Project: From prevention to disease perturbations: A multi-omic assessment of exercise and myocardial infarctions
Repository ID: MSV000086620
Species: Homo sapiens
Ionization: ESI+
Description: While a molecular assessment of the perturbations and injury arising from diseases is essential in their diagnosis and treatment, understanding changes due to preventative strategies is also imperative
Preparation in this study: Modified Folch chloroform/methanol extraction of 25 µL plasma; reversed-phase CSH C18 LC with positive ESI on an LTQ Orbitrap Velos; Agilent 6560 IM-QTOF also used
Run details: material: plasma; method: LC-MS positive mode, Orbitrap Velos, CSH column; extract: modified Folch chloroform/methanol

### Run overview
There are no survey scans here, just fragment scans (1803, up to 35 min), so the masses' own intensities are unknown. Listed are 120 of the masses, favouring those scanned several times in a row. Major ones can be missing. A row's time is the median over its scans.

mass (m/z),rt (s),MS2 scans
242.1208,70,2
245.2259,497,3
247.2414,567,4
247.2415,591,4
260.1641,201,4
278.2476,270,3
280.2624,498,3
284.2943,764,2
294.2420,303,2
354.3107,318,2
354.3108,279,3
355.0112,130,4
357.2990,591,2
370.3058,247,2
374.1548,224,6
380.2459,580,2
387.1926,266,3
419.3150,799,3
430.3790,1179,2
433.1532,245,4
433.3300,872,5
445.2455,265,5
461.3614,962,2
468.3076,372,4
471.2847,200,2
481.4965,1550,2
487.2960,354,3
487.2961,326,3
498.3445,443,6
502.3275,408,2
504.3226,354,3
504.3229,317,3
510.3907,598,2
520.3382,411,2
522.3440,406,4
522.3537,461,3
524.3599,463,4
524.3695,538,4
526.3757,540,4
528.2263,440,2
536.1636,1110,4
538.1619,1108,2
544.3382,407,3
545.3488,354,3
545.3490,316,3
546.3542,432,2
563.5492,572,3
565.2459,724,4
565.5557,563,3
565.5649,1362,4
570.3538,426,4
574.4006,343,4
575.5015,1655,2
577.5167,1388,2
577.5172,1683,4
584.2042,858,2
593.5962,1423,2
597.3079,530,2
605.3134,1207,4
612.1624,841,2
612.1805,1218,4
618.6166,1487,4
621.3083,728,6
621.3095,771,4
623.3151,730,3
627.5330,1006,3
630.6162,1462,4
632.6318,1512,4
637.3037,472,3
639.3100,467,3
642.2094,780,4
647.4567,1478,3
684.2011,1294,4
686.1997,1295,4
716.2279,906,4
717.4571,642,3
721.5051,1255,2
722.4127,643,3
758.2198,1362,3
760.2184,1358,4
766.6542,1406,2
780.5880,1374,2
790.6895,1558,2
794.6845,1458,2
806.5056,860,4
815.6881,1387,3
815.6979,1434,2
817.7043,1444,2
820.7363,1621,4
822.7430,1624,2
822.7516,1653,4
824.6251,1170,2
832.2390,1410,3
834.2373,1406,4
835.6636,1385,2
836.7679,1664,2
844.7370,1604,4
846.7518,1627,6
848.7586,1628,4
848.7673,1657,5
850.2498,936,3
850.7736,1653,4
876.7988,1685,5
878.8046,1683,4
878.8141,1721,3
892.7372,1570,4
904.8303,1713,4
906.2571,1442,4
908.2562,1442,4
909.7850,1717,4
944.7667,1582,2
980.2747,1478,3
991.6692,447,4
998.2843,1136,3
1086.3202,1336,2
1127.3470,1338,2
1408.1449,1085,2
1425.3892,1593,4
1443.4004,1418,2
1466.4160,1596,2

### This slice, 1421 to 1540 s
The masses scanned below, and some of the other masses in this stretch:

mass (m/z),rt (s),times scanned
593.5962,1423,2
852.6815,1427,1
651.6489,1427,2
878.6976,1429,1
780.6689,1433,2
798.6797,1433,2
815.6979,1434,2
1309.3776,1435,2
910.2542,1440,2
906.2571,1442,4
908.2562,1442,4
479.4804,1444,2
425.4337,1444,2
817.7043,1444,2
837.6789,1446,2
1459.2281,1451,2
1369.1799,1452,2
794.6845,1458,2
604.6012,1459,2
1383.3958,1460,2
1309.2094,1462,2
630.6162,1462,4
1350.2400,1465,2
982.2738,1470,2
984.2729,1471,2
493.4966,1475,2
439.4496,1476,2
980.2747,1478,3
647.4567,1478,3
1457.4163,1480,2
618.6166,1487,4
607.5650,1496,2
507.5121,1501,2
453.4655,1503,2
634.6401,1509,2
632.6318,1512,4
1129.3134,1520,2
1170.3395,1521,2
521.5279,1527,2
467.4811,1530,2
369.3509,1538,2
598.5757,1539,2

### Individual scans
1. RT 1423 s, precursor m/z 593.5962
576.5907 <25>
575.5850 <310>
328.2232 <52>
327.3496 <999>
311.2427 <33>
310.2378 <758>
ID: Ion formula probably C38H77N2O2+.

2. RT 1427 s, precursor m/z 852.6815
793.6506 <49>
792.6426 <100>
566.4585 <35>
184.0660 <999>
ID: Ion formula probably C50H95NO7P+. A better scan would help confirm this.

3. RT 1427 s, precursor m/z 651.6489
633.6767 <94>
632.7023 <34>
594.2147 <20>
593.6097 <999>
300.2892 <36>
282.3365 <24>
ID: Likely inorganic or metal-containing ion. A better scan would help confirm this. Estimated probability 0.78.

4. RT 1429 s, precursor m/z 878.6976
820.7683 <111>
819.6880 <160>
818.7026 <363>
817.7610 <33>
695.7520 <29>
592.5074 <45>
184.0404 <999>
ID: Ion formula probably C52H97NO7P+. A better scan would help confirm this.

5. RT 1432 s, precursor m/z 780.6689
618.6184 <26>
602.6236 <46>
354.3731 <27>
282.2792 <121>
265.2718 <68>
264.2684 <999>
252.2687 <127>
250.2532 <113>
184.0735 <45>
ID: Ion C47H90NO7+, likely [M+H-H2O]+ of C47H91NO8; structure open. Estimated probability 0.99. Class: Sphingolipids.
Annotated peaks: 602.6236 C41H80NO+ (loss of C6H10O6) | 282.2792 C18H36NO+ | 264.2684 C18H34N+ | 252.2687 C17H34N+ | 250.2532 C17H32N+

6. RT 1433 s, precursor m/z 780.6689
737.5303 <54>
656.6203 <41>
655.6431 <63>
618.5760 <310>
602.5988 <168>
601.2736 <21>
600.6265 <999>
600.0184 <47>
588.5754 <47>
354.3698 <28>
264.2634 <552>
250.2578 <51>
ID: Ion formula probably C47H90NO7+.

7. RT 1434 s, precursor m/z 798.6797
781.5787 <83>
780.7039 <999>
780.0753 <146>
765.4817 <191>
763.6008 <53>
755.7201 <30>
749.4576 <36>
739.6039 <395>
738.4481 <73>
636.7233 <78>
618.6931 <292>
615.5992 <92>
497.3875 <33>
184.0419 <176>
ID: Ion formula probably C47H92NO8+. A better scan would help confirm this.

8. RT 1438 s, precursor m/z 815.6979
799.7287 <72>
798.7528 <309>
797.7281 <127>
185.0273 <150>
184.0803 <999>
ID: Ion formula probably C47H96N2O6P+.

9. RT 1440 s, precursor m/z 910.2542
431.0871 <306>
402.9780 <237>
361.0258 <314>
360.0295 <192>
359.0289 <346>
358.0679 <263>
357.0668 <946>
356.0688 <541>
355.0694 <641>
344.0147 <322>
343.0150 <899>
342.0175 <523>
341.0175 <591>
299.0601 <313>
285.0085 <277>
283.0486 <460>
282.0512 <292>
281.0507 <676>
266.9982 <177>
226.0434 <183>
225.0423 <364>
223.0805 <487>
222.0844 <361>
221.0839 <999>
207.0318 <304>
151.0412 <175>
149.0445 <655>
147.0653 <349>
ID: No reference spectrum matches. Formula: undetermined. Small ions: 149.0445 C5H9O5+, 147.0653 C6H11O4+.

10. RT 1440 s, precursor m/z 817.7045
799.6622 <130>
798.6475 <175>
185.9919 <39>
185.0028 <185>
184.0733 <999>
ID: Ion formula probably C47H96N2O6P+. The selected precursor is its M+2 isotope peak. Estimated probability 0.55.

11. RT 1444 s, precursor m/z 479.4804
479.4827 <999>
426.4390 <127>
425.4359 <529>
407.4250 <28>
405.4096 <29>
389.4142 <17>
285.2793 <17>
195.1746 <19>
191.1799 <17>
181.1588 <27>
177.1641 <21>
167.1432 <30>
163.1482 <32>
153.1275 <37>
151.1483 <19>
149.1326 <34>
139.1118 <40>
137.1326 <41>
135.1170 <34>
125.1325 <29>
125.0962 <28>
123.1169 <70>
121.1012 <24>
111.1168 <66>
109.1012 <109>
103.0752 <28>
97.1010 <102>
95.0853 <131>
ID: Ion formula probably C32H63O2+. Estimated probability 0.58.
Annotated peaks: 479.4827 C32H63O2+ precursor | 425.4359 C28H57O2+ (loss of C4H6) | 407.4250 C28H55O+ (loss of C4H8O) | 405.4096 C28H53O+ (loss of C4H10O) | 181.1588 C12H21O+ | 167.1432 C11H19O+ | 163.1482 C12H19+ | 153.1275 C10H17O+ | 149.1326 C11H17+ | 139.1118 C9H15O+ | 137.1326 C10H17+ | 135.1170 C10H15+ | 125.1325 C9H17+ | 125.0962 C8H13O+ | 123.1169 C9H15+ | 121.1012 C9H13+ | 111.1168 C8H15+ | 109.1012 C8H13+ | 103.0752 C5H11O2+ | 97.1010 C7H13+ | 95.0853 C7H11+

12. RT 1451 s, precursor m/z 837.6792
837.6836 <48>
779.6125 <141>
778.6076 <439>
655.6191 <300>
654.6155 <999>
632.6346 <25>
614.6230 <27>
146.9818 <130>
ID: Ion C47H95N2NaO6P+, likely [M+Na]+ of C47H95N2O6P; structure open. Estimated probability 0.99.
Annotated peaks: 837.6836 C47H95N2NaO6P+ precursor | 778.6076 C44H86NNaO6P+ (loss of C3H9N) | 654.6155 C42H81NNaO2+ (loss of C5H14NO4P) | 146.9818 C2H5NaO4P+

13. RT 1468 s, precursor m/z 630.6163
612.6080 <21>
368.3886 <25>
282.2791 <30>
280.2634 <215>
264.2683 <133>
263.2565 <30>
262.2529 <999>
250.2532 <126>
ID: Composition C42H80NO2+; not identified further. Estimated probability 1.00. Class: Fatty Acyls.
Annotated peaks: 280.2634 C18H34NO+ | 264.2683 C18H34N+ | 262.2529 C18H32N+ | 250.2532 C17H32N+

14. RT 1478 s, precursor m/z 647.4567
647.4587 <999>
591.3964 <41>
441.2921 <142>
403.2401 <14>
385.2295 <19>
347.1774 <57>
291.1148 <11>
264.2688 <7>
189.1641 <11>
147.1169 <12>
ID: Ion C42H64O3P+, likely [M+H]+ of C42H63O3P; structure open. Estimated probability 0.96. Class: Benzene and substituted derivatives.
Structure candidates for C42H63O3P [M+H]+, most likely first: Irgafos 168, CC(C)(C)c1ccc(OP(Oc2ccc(C(C)(C)C)cc2C(C)(C)C)Oc2ccc(C(C)(C)C)cc2C(C)(C)C)c(C(C)(C)C)c1 42% | tris(3,5-ditert-butylphenyl) phosphite, CC(C)(C)c1cc(OP(Oc2cc(C(C)(C)C)cc(C(C)(C)C)c2)Oc2cc(C(C)(C)C)cc(C(C)(C)C)c2)cc(C(C)(C)C)c1 3% | not listed 55%
Annotated peaks: 647.4587 C42H64O3P+ precursor | 591.3964 C38H56O3P+ (loss of C4H8) | 403.2401 C24H36O3P+ | 347.1774 C20H28O3P+ | 291.1148 C16H20O3P+ | 189.1641 C14H21+ | 147.1169 C11H15+

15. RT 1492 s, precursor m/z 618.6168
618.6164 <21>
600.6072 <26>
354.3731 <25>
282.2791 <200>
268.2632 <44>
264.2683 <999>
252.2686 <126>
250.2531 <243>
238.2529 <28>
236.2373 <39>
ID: ceramide; Cer 18:1;O2/23:0; C41H81NO3; [M+H-H2O]+.
Annotated peaks: 618.6164 C41H80NO2+ precursor | 282.2791 C18H36NO+ | 268.2632 C17H34NO+ | 264.2683 C18H34N+ | 252.2686 C17H34N+ | 250.2531 C17H32N+

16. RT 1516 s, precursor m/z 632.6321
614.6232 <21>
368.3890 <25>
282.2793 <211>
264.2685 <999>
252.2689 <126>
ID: [M+H-H2O]+ of Cer 18:1;O2/24:0, C42H83NO3 (rule-based lipid annotation). Double-bond positions are not determined.
Annotated peaks: 282.2793 C18H36NO+ | 264.2685 C18H34N+ | 252.2689 C17H34N+

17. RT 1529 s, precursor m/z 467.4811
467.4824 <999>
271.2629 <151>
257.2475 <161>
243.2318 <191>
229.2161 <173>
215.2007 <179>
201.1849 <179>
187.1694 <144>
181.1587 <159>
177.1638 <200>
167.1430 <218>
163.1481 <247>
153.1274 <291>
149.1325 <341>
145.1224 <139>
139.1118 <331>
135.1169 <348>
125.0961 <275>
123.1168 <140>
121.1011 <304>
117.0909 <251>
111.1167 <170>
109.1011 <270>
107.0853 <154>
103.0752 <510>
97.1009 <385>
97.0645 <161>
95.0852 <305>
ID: Ion formula probably C31H63O2+. Estimated probability 0.76. Class: Fatty Acyls.
Annotated peaks: 467.4824 C31H63O2+ precursor | 271.2629 C17H35O2+ (loss of C14H28) | 257.2475 C16H33O2+ | 243.2318 C15H31O2+ | 229.2161 C14H29O2+ | 215.2007 C13H27O2+ | 201.1849 C12H25O2+ | 187.1694 C11H23O2+ | 181.1587 C12H21O+ | 177.1638 C13H21+ | 167.1430 C11H19O+ | 163.1481 C12H19+ | 153.1274 C10H17O+ | 149.1325 C11H17+ | 145.1224 C8H17O2+ | 139.1118 C9H15O+ | 135.1169 C10H15+ | 125.0961 C8H13O+ | 123.1168 C9H15+ | 121.1011 C9H13+ | 117.0909 C6H13O2+ | 111.1167 C8H15+ | 109.1011 C8H13+ | 107.0853 C8H11+ | 103.0752 C5H11O2+ | 97.1009 C7H13+ | 97.0645 C6H9O+ | 95.0852 C7H11+

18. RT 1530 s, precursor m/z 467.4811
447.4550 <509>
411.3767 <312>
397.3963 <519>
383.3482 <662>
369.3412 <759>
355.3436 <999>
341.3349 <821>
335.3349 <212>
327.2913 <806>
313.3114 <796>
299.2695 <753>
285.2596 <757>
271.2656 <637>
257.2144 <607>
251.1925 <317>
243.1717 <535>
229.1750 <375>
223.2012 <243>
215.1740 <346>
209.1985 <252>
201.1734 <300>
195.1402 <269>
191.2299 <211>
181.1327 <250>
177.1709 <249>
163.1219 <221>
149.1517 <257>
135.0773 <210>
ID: Ion formula probably C31H63O2+. A better scan would help confirm this. Much of the strong signal is not assigned to this ion.

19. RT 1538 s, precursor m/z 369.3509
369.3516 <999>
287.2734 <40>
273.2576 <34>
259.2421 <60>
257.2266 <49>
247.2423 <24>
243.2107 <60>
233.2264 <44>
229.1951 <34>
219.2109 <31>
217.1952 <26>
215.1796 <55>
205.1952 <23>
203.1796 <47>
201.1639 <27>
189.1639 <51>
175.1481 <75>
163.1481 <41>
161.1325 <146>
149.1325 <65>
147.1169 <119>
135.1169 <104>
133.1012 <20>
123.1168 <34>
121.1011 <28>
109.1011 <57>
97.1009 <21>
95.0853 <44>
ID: Composition C27H45+; not identified further. Estimated probability 1.00. Class: Steroids and steroid derivatives.
Annotated peaks: 369.3516 C27H45+ precursor | 287.2734 C21H35+ (loss of C6H10) | 273.2576 C20H33+ (loss of C7H12) | 259.2421 C19H31+ (loss of C8H14) | 257.2266 C19H29+ (loss of C8H16) | 247.2423 C18H31+ (loss of C9H14) | 243.2107 C18H27+ (loss of C9H18) | 233.2264 C17H29+ (loss of C10H16) | 229.1951 C17H25+ (loss of C10H20) | 219.2109 C16H27+ (loss of C11H18) | 217.1952 C16H25+ (loss of C11H20) | 215.1796 C16H23+ (loss of C11H22) | 205.1952 C15H25+ (loss of C12H20) | 203.1796 C15H23+ (loss of C12H22) | 201.1639 C15H21+ (loss of C12H24) | 189.1639 C14H21+ (loss of C13H24) | 175.1481 C13H19+ (loss of C14H26) | 163.1481 C12H19+ | 161.1325 C12H17+ | 149.1325 C11H17+ | 147.1169 C11H15+ | 135.1169 C10H15+ | 133.1012 C10H13+ | 123.1168 C9H15+ | 121.1011 C9H13+ | 109.1011 C8H13+ | 97.1009 C7H13+ | 95.0853 C7H11+

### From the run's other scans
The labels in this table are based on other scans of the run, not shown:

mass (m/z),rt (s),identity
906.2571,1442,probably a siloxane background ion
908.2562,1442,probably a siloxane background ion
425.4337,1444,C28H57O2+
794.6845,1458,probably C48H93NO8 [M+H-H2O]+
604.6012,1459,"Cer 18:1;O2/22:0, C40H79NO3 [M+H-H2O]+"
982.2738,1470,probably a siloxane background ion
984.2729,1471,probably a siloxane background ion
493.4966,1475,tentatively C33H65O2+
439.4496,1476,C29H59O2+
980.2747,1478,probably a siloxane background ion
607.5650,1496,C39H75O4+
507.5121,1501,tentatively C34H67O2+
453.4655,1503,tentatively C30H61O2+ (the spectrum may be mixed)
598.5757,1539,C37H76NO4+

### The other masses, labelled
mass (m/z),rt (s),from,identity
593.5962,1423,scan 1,tentatively C38H77N2O2+
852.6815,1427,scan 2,tentatively C50H95NO7P+
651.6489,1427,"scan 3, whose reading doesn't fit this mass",unknown
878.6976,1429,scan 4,tentatively C52H97NO7P+
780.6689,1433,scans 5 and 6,probably C47H91NO8 [M+H-H2O]+
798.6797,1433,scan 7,tentatively C47H92NO8+
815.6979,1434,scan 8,tentatively C47H96N2O6P+
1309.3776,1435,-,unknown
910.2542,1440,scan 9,unknown
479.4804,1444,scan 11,tentatively C32H63O2+
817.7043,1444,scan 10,perhaps an isotope peak of C47H96N2O6P+
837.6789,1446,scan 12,probably C47H95N2O6P [M+Na]+
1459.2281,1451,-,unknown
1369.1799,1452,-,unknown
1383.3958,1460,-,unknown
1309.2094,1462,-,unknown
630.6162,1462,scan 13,C42H80NO2+
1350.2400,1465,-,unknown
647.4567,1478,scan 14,probably C42H63O3P [M+H]+
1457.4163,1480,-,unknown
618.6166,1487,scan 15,"Cer 18:1;O2/23:0, C41H81NO3 [M+H-H2O]+"
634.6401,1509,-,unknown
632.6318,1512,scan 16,"Cer 18:1;O2/24:0, C42H83NO3 [M+H-H2O]+"
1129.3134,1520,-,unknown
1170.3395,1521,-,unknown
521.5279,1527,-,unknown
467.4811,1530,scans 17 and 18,tentatively C31H63O2+
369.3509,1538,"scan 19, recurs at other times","C27H45+ (perhaps background, or a peak's tail)"